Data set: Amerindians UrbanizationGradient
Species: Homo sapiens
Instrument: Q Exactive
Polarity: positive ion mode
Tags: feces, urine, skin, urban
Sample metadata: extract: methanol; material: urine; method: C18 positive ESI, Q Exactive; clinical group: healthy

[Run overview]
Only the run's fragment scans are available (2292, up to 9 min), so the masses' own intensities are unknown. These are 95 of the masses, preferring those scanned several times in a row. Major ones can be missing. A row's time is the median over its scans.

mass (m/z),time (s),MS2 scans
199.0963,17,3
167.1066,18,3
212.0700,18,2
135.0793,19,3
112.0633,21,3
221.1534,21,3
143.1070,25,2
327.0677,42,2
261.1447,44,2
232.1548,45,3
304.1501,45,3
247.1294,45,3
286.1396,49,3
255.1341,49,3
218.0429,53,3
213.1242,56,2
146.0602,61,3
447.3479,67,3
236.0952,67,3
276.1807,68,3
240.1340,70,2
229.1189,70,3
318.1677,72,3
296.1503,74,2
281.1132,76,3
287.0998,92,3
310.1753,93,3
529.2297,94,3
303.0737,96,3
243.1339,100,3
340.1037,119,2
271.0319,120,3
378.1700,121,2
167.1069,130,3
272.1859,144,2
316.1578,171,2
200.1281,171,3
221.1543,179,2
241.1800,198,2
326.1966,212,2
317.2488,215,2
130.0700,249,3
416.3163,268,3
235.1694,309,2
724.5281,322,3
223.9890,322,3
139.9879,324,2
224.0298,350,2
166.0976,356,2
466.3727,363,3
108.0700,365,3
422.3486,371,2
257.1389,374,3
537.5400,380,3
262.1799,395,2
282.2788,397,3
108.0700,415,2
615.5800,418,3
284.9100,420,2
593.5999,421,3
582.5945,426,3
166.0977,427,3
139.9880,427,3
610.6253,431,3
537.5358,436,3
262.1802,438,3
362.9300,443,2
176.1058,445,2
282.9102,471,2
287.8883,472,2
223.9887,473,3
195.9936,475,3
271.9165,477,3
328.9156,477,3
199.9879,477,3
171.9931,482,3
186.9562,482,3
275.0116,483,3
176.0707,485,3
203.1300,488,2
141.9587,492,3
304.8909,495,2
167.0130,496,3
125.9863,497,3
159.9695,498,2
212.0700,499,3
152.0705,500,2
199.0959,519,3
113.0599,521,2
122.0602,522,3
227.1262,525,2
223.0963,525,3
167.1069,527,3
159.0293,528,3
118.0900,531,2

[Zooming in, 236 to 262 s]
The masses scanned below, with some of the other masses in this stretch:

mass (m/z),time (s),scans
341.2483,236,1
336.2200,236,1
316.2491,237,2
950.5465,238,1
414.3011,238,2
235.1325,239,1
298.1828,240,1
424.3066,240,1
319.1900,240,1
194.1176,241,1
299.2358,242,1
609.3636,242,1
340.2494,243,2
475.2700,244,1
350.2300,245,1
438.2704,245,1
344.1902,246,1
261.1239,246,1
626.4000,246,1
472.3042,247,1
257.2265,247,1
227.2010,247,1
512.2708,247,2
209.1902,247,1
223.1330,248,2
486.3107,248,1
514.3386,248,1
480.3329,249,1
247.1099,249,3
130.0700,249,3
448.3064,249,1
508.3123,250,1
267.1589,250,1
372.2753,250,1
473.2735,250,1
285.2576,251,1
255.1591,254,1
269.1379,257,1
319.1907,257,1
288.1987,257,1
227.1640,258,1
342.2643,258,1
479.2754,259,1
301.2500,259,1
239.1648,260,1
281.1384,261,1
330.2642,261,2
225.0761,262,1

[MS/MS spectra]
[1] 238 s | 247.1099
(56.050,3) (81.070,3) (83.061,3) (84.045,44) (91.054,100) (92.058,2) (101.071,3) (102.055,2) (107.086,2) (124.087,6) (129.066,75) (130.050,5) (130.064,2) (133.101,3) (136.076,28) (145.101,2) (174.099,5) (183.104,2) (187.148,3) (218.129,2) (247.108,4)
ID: By mass alone: 136.076 C8H10NO+, 129.066 C5H9N2O2+, 91.054 C7H7+, 84.045 C4H6NO+. Possible markers: 136.076 (tyrosine immonium), 91.054 (benzyl or tropylium), 84.045 (glutamate or glutamine fragment).

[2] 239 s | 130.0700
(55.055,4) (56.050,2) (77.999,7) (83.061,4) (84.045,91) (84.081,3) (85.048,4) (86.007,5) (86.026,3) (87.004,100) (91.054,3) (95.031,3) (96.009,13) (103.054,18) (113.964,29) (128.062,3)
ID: Unknown.

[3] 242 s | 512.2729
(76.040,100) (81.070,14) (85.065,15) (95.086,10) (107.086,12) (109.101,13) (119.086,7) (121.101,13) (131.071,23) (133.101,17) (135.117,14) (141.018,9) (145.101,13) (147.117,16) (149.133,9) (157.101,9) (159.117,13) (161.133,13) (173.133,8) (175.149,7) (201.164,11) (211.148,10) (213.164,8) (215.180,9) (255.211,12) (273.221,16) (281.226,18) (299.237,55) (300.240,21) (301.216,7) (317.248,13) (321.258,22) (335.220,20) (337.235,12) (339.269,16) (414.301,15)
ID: By mass alone: 173.133 C13H17+, 161.133 C12H17+, 159.117 C12H15+, 157.101 C12H13+, 149.133 C11H17+, 147.117 C11H15+, 145.101 C11H13+, 135.117 C10H15+, 133.101 C10H13+, 131.071 C6H11O3+, 121.101 C9H13+, 119.086 C9H11+, 109.101 C8H13+, 107.086 C8H11+, 95.086 C7H11+, 85.065 C5H9O+, 81.070 C6H9+, 76.040 C2H6NO2+.

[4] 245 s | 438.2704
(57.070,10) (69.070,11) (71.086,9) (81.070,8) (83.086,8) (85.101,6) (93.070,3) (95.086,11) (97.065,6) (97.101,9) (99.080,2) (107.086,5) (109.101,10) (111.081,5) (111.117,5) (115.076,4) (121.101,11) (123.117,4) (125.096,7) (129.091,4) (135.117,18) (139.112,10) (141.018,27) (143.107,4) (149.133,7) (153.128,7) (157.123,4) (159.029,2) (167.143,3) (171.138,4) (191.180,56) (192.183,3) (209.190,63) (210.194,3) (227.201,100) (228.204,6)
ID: C20H40NO9+; most likely C20H36O9 as [M+NH4]+. No structure assigned. Confidence 0.99.
Assigned peaks: 227.201: C14H27O2+ | 209.190: C14H25O+ | 191.180: C14H23+ | 157.123: C9H17O2+ | 153.128: C10H17O+ | 149.133: C11H17+ | 143.107: C8H15O2+ | 141.018: C6H5O4+ | 139.112: C9H15O+ | 135.117: C10H15+ | 129.091: C7H13O2+ | 125.096: C8H13O+ | 121.101: C9H13+ | 111.117: C8H15+ | 111.081: C7H11O+ | 109.101: C8H13+ | 107.086: C8H11+ | 97.101: C7H13+ | 97.065: C6H9O+ | 95.086: C7H11+ | 85.101: C6H13+ | 83.086: C6H11+ | 81.070: C6H9+ | 71.086: C5H11+ | 69.070: C5H9+ | 57.070: C4H9+

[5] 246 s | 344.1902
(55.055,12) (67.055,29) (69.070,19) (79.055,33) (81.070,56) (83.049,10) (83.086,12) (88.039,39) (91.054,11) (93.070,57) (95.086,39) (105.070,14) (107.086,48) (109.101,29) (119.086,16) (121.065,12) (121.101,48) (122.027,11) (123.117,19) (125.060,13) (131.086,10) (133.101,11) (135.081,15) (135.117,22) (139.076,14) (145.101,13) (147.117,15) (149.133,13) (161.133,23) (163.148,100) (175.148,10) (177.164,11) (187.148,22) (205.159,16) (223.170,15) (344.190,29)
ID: C17H30NO4S+; most likely C17H29NO4S as [M+H]+. No structure assigned. Confidence 0.73.
Assigned peaks: 344.190: precursor | 223.170: C14H23O2+ | 205.159: C14H21O+ | 187.148: C14H19+ | 177.164: C13H21+ | 175.148: C13H19+ | 163.148: C12H19+ | 161.133: C12H17+ | 149.133: C11H17+ | 147.117: C11H15+ | 145.101: C11H13+ | 139.076: C8H11O2+ | 135.117: C10H15+ | 135.081: C9H11O+ | 133.101: C10H13+ | 131.086: C10H11+ | 125.060: C7H9O2+ | 123.117: C9H15+ | 122.027: C3H8NO2S+ | 121.101: C9H13+ | 121.065: C8H9O+ | 119.086: C9H11+ | 109.101: C8H13+ | 107.086: C8H11+ | 105.070: C8H9+ | 95.086: C7H11+ | 93.070: C7H9+ | 91.054: C7H7+ | 88.039: C3H6NO2+ | 83.086: C6H11+ | 83.049: C5H7O+ | 81.070: C6H9+ | 79.055: C6H7+ | 69.070: C5H9+ | 67.055: C5H7+ | 55.055: C4H7+

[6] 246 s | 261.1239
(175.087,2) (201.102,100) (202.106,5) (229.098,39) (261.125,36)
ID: Best ion formula, uncertain: C14H17N2O3+. Confidence 0.87.
Assigned peaks: 261.125: precursor | 229.098: C13H13N2O2+ (CH4O lost) | 201.102: C12H13N2O+ (C2H4O2 lost)

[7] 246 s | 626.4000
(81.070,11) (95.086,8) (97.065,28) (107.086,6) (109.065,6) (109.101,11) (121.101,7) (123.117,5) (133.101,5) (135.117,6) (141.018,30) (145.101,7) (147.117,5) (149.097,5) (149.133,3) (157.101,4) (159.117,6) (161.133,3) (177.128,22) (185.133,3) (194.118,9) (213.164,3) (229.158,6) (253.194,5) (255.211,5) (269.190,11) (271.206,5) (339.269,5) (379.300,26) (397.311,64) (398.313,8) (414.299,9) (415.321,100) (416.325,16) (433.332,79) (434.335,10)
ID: Ranked ion formulas (unconfirmed): C32H56N3O9+ 0.14. By mass alone: 159.117 C12H15+, 149.097 C10H13O+, 145.101 C11H13+, 135.117 C10H15+, 121.101 C9H13+, 109.101 C8H13+, 107.086 C8H11+, 97.065 C6H9O+, 95.086 C7H11+, 81.070 C6H9+.

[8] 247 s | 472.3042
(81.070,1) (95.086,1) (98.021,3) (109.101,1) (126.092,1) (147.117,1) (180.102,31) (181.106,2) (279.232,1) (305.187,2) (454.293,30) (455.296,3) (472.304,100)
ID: C26H43NNaO5+; most likely C26H43NO5 as [M+Na]+. No structure assigned. Confidence 0.77.
Assigned peaks: 472.304: precursor | 454.293: C26H41NNaO4+ (H2O lost) | 180.102: C10H14NO2+ | 98.021: C2H5NNaO2+ | 95.086: C7H11+

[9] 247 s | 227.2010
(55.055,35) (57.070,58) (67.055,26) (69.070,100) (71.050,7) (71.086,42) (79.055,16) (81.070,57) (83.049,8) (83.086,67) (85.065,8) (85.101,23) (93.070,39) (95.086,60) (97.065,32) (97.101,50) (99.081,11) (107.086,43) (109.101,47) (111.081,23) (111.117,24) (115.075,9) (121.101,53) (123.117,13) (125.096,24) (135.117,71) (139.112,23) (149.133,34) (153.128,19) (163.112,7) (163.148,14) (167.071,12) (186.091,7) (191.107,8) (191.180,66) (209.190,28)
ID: Composition C14H27O2+; not identified further. Possibly formed in the source. Confidence 1.00.
Assigned peaks: 209.190: C14H25O+ (H2O lost) | 191.180: C14H23+ (2 H2O lost) | 163.148: C12H19+ | 153.128: C10H17O+ (C4H10O lost) | 149.133: C11H17+ | 139.112: C9H15O+ (C5H12O lost) | 125.096: C8H13O+ | 123.117: C9H15+ | 121.101: C9H13+ | 115.075: C6H11O2+ | 111.117: C8H15+ | 111.081: C7H11O+ | 109.101: C8H13+ | 107.086: C8H11+ | 99.081: C6H11O+ | 97.101: C7H13+ | 97.065: C6H9O+ | 95.086: C7H11+ | 93.070: C7H9+ | 85.101: C6H13+ | 85.065: C5H9O+ | 83.086: C6H11+ | 83.049: C5H7O+ | 81.070: C6H9+ | 79.055: C6H7+ | 71.086: C5H11+ | 71.050: C4H7O+ | 69.070: C5H9+ | 67.055: C5H7+ | 57.070: C4H9+ | 55.055: C4H7+

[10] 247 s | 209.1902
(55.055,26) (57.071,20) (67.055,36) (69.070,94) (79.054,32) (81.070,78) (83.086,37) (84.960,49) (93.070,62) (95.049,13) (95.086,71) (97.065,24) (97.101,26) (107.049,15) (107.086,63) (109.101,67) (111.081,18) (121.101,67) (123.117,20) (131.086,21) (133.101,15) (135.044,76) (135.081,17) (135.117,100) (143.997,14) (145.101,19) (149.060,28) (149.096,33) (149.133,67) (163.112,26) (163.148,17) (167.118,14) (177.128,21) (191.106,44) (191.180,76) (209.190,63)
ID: Composition C14H25O+; not identified further. Confidence 1.00.
Assigned peaks: 209.190: precursor | 191.180: C14H23+ (H2O lost) | 163.148: C12H19+ (C2H6O lost) | 149.133: C11H17+ (C3H8O lost) | 135.117: C10H15+ (C4H10O lost) | 123.117: C9H15+ (C5H10O lost) | 121.101: C9H13+ (C5H12O lost) | 111.081: C7H11O+ (C7H14 lost) | 109.101: C8H13+ | 107.086: C8H11+ | 97.101: C7H13+ | 97.065: C6H9O+ | 95.086: C7H11+ | 95.049: C6H7O+ | 93.070: C7H9+ | 83.086: C6H11+ | 81.070: C6H9+ | 79.054: C6H7+ | 69.070: C5H9+ | 67.055: C5H7+ | 57.071: C4H9+ | 55.055: C4H7+

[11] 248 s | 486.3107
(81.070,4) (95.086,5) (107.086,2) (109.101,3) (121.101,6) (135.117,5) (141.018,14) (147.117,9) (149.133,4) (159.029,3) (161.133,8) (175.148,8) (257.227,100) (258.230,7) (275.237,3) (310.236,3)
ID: By mass alone: 161.133 C12H17+, 147.117 C11H15+, 121.101 C9H13+.

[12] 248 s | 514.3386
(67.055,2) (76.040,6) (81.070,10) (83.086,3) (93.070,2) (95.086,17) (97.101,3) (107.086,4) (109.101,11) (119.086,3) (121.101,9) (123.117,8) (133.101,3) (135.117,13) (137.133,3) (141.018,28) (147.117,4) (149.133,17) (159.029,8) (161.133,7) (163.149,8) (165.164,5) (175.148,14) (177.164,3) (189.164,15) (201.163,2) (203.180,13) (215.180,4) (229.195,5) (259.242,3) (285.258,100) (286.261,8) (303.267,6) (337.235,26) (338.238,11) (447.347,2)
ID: Tentatively Pregnanediol glucuronide, CC(O)C1CCC2C3CCC4CC(OC5OC(C(=O)O)C(O)C(O)C5O)CCC4(C)C3CCC12C or a related isomer (C27H44O8, [M+NH4]+). Confidence 0.57. Likely class: Steroids and steroid derivatives.
Assigned peaks: 303.267: C21H35O+ | 285.258: C21H33+ | 229.195: C17H25+ | 215.180: C16H23+ | 203.180: C15H23+ | 189.164: C14H21+ | 175.148: C13H19+ | 165.164: C12H21+ | 163.149: C12H19+ | 161.133: C12H17+ | 159.029: C6H7O5+ | 149.133: C11H17+ | 147.117: C11H15+ | 141.018: C6H5O4+ | 135.117: C10H15+ | 123.117: C9H15+ | 121.101: C9H13+ | 109.101: C8H13+ | 107.086: C8H11+ | 95.086: C7H11+ | 81.070: C6H9+

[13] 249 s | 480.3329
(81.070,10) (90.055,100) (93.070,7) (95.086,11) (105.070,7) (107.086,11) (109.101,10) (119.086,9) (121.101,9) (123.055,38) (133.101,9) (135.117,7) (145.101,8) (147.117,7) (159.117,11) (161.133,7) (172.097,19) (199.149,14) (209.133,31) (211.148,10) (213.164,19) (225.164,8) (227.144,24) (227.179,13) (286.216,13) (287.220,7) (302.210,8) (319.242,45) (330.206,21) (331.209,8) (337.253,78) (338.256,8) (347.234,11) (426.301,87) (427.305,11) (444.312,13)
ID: Ala-CA, CC(NC(=O)CCC(C)C1CCC2C3C(O)CC4CC(O)CCC4(C)C3CC(O)C12C)C(=O)O or a close isomer (C27H45NO6, [M+H]+). Confidence 0.92. Likely class: Steroids and steroid derivatives.
Ranked candidates for C27H45NO6 [M+H]+: Ala-CA, CC(NC(=O)CCC(C)C1CCC2C3C(O)CC4CC(O)CCC4(C)C3CC(O)C12C)C(=O)O 0.17 | CC(CCC(=O)NCCC(=O)O)C1CCC2C3C(O)CC4CC(O)CCC4(C)C3CC(O)C12C 0.03 | none of these 0.80
Assigned peaks: 444.312: C27H42NO4+ (2 H2O lost) | 426.301: C27H40NO3+ (3 H2O lost) | 337.253: C24H33O+ | 319.242: C24H31+ | 286.216: C19H28NO+ | 227.179: C17H23+ | 227.144: C16H19O+ | 225.164: C17H21+ | 213.164: C16H21+ | 211.148: C16H19+ | 209.133: C16H17+ | 199.149: C15H19+ | 172.097: C8H14NO3+ | 161.133: C12H17+ | 159.117: C12H15+ | 147.117: C11H15+ | 145.101: C11H13+ | 135.117: C10H15+ | 133.101: C10H13+ | 121.101: C9H13+ | 119.086: C9H11+ | 109.101: C8H13+ | 107.086: C8H11+ | 105.070: C8H9+ | 95.086: C7H11+ | 93.070: C7H9+ | 90.055: C3H8NO2+ | 81.070: C6H9+

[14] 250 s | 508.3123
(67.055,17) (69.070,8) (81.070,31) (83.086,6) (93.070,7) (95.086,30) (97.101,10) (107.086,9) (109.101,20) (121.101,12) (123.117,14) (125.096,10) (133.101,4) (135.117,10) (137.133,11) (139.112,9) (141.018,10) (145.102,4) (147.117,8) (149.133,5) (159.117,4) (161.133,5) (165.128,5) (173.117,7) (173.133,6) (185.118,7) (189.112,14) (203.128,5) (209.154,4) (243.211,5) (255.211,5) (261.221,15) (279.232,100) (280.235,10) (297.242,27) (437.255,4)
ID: C24H46NO10+; most likely C24H42O10 as [M+NH4]+. No structure assigned. Confidence 0.97. Likely class: Fatty Acyls.
Ranked candidates for C24H42O10 [M+NH4]+: 12-Hydroxy-13-O-glucuronoside-octadec-9Z-enoate, CCCCCC(O)C(CC=CCCCCCCCC(=O)O)OC1OC(C(=O)O)C(O)C(O)C1O 0.11 | 12-O-Glucuronoside-13-hydroxyoctadec-9Z-enoate, CCCCCC(OC1OC(C(=O)O)C(O)C(O)C1O)C(O)CC=CCCCCCCCC(=O)O 0.11 | 9-Hydroxy-10-O-glucuronoside-12Z-octadecenoate, CCCCCC=CCC(OC1OC(C(=O)O)C(O)C(O)C1O)C(O)CCCCCCCC(=O)O 0.06 | 10-Hydroxy-octadec-12Z-enoate-9-glucuronide, CCCCCC=CCC(O)C(CCCCCCCC(=O)O)OC1OC(C(=O)O)C(O)C(O)C1O 0.04 | none of these 0.68
Assigned peaks: 297.242: C18H33O3+ | 279.232: C18H31O2+ | 261.221: C18H29O+ | 255.211: C19H27+ | 243.211: C18H27+ | 209.154: C13H21O2+ | 203.128: C10H19O4+ | 189.112: C9H17O4+ | 185.118: C10H17O3+ | 173.133: C13H17+ | 173.117: C9H17O3+ | 165.128: C11H17O+ | 161.133: C12H17+ | 149.133: C11H17+ | 147.117: C11H15+ | 145.102: C11H13+ | 141.018: C6H5O4+ | 139.112: C9H15O+ | 137.133: C10H17+ | 135.117: C10H15+ | 125.096: C8H13O+ | 123.117: C9H15+ | 121.101: C9H13+ | 109.101: C8H13+ | 107.086: C8H11+ | 97.101: C7H13+ | 95.086: C7H11+ | 93.070: C7H9+ | 83.086: C6H11+ | 81.070: C6H9+ | 69.070: C5H9+ | 67.055: C5H7+

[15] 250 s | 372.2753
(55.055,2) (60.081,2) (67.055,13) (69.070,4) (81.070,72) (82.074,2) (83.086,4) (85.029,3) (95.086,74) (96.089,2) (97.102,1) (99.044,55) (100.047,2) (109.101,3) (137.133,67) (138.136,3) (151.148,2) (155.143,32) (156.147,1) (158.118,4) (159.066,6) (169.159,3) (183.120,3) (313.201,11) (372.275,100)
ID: Best ion formula, uncertain: C20H38NO5+. A better scan would help confirm this. Confidence 0.75.
Assigned peaks: 372.275: precursor | 313.201: C17H29O5+ (C3H9N lost) | 159.066: C7H11O4+ | 158.118: C8H16NO2+ | 155.143: C10H19O+ | 137.133: C10H17+ | 109.101: C8H13+ | 99.044: C5H7O2+ | 95.086: C7H11+ | 85.029: C4H5O2+ | 83.086: C6H11+ | 81.070: C6H9+ | 69.070: C5H9+ | 67.055: C5H7+

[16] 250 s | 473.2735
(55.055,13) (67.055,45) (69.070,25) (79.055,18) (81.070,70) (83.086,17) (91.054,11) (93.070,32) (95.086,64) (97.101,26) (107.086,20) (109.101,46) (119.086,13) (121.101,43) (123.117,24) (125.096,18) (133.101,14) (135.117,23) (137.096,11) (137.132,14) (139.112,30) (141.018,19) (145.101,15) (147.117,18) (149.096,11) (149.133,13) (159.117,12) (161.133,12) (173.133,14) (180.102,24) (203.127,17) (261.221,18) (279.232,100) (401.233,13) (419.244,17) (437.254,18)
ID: Elutes with scan 14, and the two masses fit one molecule, C24H42O10, as [M+NH4]+ there and [M+H-H2O]+ here. The ion is then C24H41O9+.
Assigned peaks: 437.254: C24H37O7+ (2 H2O lost) | 419.244: C24H35O6+ (3 H2O lost) | 401.233: C24H33O5+ | 279.232: C18H31O2+ | 261.221: C18H29O+ | 203.127: C10H19O4+ | 173.133: C13H17+ | 161.133: C12H17+ | 159.117: C12H15+ | 149.133: C11H17+ | 149.096: C10H13O+ | 147.117: C11H15+ | 145.101: C11H13+ | 141.018: C6H5O4+ | 139.112: C9H15O+ | 137.132: C10H17+ | 137.096: C9H13O+ | 135.117: C10H15+ | 133.101: C10H13+ | 125.096: C8H13O+ | 123.117: C9H15+ | 121.101: C9H13+ | 119.086: C9H11+ | 109.101: C8H13+ | 107.086: C8H11+ | 97.101: C7H13+ | 95.086: C7H11+ | 93.070: C7H9+ | 91.054: C7H7+ | 83.086: C6H11+ | 81.070: C6H9+ | 79.055: C6H7+ | 69.070: C5H9+ | 67.055: C5H7+ | 55.055: C4H7+

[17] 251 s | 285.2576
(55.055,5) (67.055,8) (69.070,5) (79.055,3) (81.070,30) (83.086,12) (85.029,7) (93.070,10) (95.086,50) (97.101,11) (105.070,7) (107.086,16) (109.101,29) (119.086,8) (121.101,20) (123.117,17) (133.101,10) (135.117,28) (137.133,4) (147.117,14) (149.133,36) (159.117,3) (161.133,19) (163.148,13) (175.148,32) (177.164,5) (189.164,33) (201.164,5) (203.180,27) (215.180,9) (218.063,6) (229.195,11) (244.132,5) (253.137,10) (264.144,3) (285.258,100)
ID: Composition C21H33+; not identified further. Confidence 1.00. Likely class: Steroids and steroid derivatives.
Ranked candidates: pregnanediol, CC(O)C1CCC2C3CCC4CC(O)CCC4(C)C3CCC12C as [M+H-2H2O]+ 0.46 | 5alpha-pregnene-3beta-ol, C=CC1CCC2C3CCC4CC(O)CCC4(C)C3CCC12C as [M+H-H2O]+ 0.04 | none of these 0.50
Assigned peaks: 285.258: precursor | 229.195: C17H25+ (C4H8 lost) | 215.180: C16H23+ (C5H10 lost) | 203.180: C15H23+ (C6H10 lost) | 201.164: C15H21+ (C6H12 lost) | 189.164: C14H21+ (C7H12 lost) | 177.164: C13H21+ | 175.148: C13H19+ | 163.148: C12H19+ | 161.133: C12H17+ | 159.117: C12H15+ | 149.133: C11H17+ | 147.117: C11H15+ | 137.133: C10H17+ | 135.117: C10H15+ | 133.101: C10H13+ | 123.117: C9H15+ | 121.101: C9H13+ | 119.086: C9H11+ | 109.101: C8H13+ | 107.086: C8H11+ | 105.070: C8H9+ | 97.101: C7H13+ | 95.086: C7H11+ | 93.070: C7H9+ | 83.086: C6H11+ | 81.070: C6H9+ | 79.055: C6H7+ | 69.070: C5H9+ | 67.055: C5H7+ | 55.055: C4H7+

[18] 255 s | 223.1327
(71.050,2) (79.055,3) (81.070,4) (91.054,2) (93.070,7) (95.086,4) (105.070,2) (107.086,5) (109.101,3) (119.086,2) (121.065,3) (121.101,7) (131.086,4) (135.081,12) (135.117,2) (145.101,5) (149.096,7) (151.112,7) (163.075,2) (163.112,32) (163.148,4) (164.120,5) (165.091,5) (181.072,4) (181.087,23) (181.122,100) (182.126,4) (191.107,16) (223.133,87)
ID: C13H19O3+; most likely C13H18O3 as [M+H]+. No structure assigned. Confidence 0.75.
Assigned peaks: 223.133: precursor | 191.107: C12H15O2+ (CH4O lost) | 181.122: C11H17O2+ (C2H2O lost) | 181.087: C10H13O3+ (C3H6 lost) | 165.091: C10H13O2+ (C3H6O lost) | 163.112: C11H15O+ (C2H4O2 lost) | 151.112: C10H15O+ (C3H4O2 lost) | 149.096: C10H13O+ (C3H6O2 lost) | 145.101: C11H13+ (C2H6O3 lost) | 135.081: C9H11O+ (C4H8O2 lost) | 121.101: C9H13+ | 107.086: C8H11+ | 93.070: C7H9+

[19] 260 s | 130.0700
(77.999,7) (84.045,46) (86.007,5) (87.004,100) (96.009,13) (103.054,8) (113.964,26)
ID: Unknown.

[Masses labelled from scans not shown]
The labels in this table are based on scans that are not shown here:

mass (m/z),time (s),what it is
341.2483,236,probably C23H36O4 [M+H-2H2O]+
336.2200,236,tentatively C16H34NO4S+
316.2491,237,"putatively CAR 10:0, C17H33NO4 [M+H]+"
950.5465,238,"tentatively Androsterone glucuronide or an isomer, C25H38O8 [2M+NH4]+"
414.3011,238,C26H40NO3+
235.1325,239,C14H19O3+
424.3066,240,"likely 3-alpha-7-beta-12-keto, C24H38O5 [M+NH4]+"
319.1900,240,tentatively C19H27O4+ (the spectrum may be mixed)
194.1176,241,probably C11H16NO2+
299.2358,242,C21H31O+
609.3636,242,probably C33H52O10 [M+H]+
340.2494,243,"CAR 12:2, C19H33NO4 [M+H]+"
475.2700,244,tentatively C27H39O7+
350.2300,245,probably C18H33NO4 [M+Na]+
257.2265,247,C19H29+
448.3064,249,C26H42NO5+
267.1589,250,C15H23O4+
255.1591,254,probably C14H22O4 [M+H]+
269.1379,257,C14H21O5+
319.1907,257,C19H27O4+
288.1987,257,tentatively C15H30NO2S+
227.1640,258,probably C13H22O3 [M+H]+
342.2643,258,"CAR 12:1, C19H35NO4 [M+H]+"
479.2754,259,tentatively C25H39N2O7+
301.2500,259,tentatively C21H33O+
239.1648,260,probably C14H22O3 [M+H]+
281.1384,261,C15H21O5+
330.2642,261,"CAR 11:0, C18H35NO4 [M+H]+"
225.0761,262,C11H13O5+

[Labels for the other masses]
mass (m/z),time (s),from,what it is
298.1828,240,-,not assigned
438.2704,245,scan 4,probably C20H36O9 [M+NH4]+
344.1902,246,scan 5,probably C17H29NO4S [M+H]+
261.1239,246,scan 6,tentatively C14H17N2O3+
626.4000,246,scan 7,not assigned
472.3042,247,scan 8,probably C26H43NO5 [M+Na]+
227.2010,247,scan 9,C14H27O2+
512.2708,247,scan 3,not assigned
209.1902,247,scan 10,C14H25O+
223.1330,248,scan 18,probably C13H18O3 [M+H]+
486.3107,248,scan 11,not assigned
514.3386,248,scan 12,"tentatively Pregnanediol glucuronide or an isomer, C27H44O8 [M+NH4]+"
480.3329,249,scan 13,"Ala-CA or an isomer, C27H45NO6 [M+H]+"
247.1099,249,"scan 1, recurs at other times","not assigned (perhaps background, or a peak's tail)"
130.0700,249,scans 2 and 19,not assigned
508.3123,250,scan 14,probably C24H42O10 [M+NH4]+
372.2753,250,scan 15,tentatively C20H38NO5+
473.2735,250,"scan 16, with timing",probably [M+H-H2O]+ of the molecule that gives 508.3123 (C24H42O10)
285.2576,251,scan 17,C21H33+

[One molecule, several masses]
- At 250 s, 2 masses probably come from one molecule, C24H42O10: 508.3123 [M+NH4]+ and 473.2735 [M+H-H2O]+.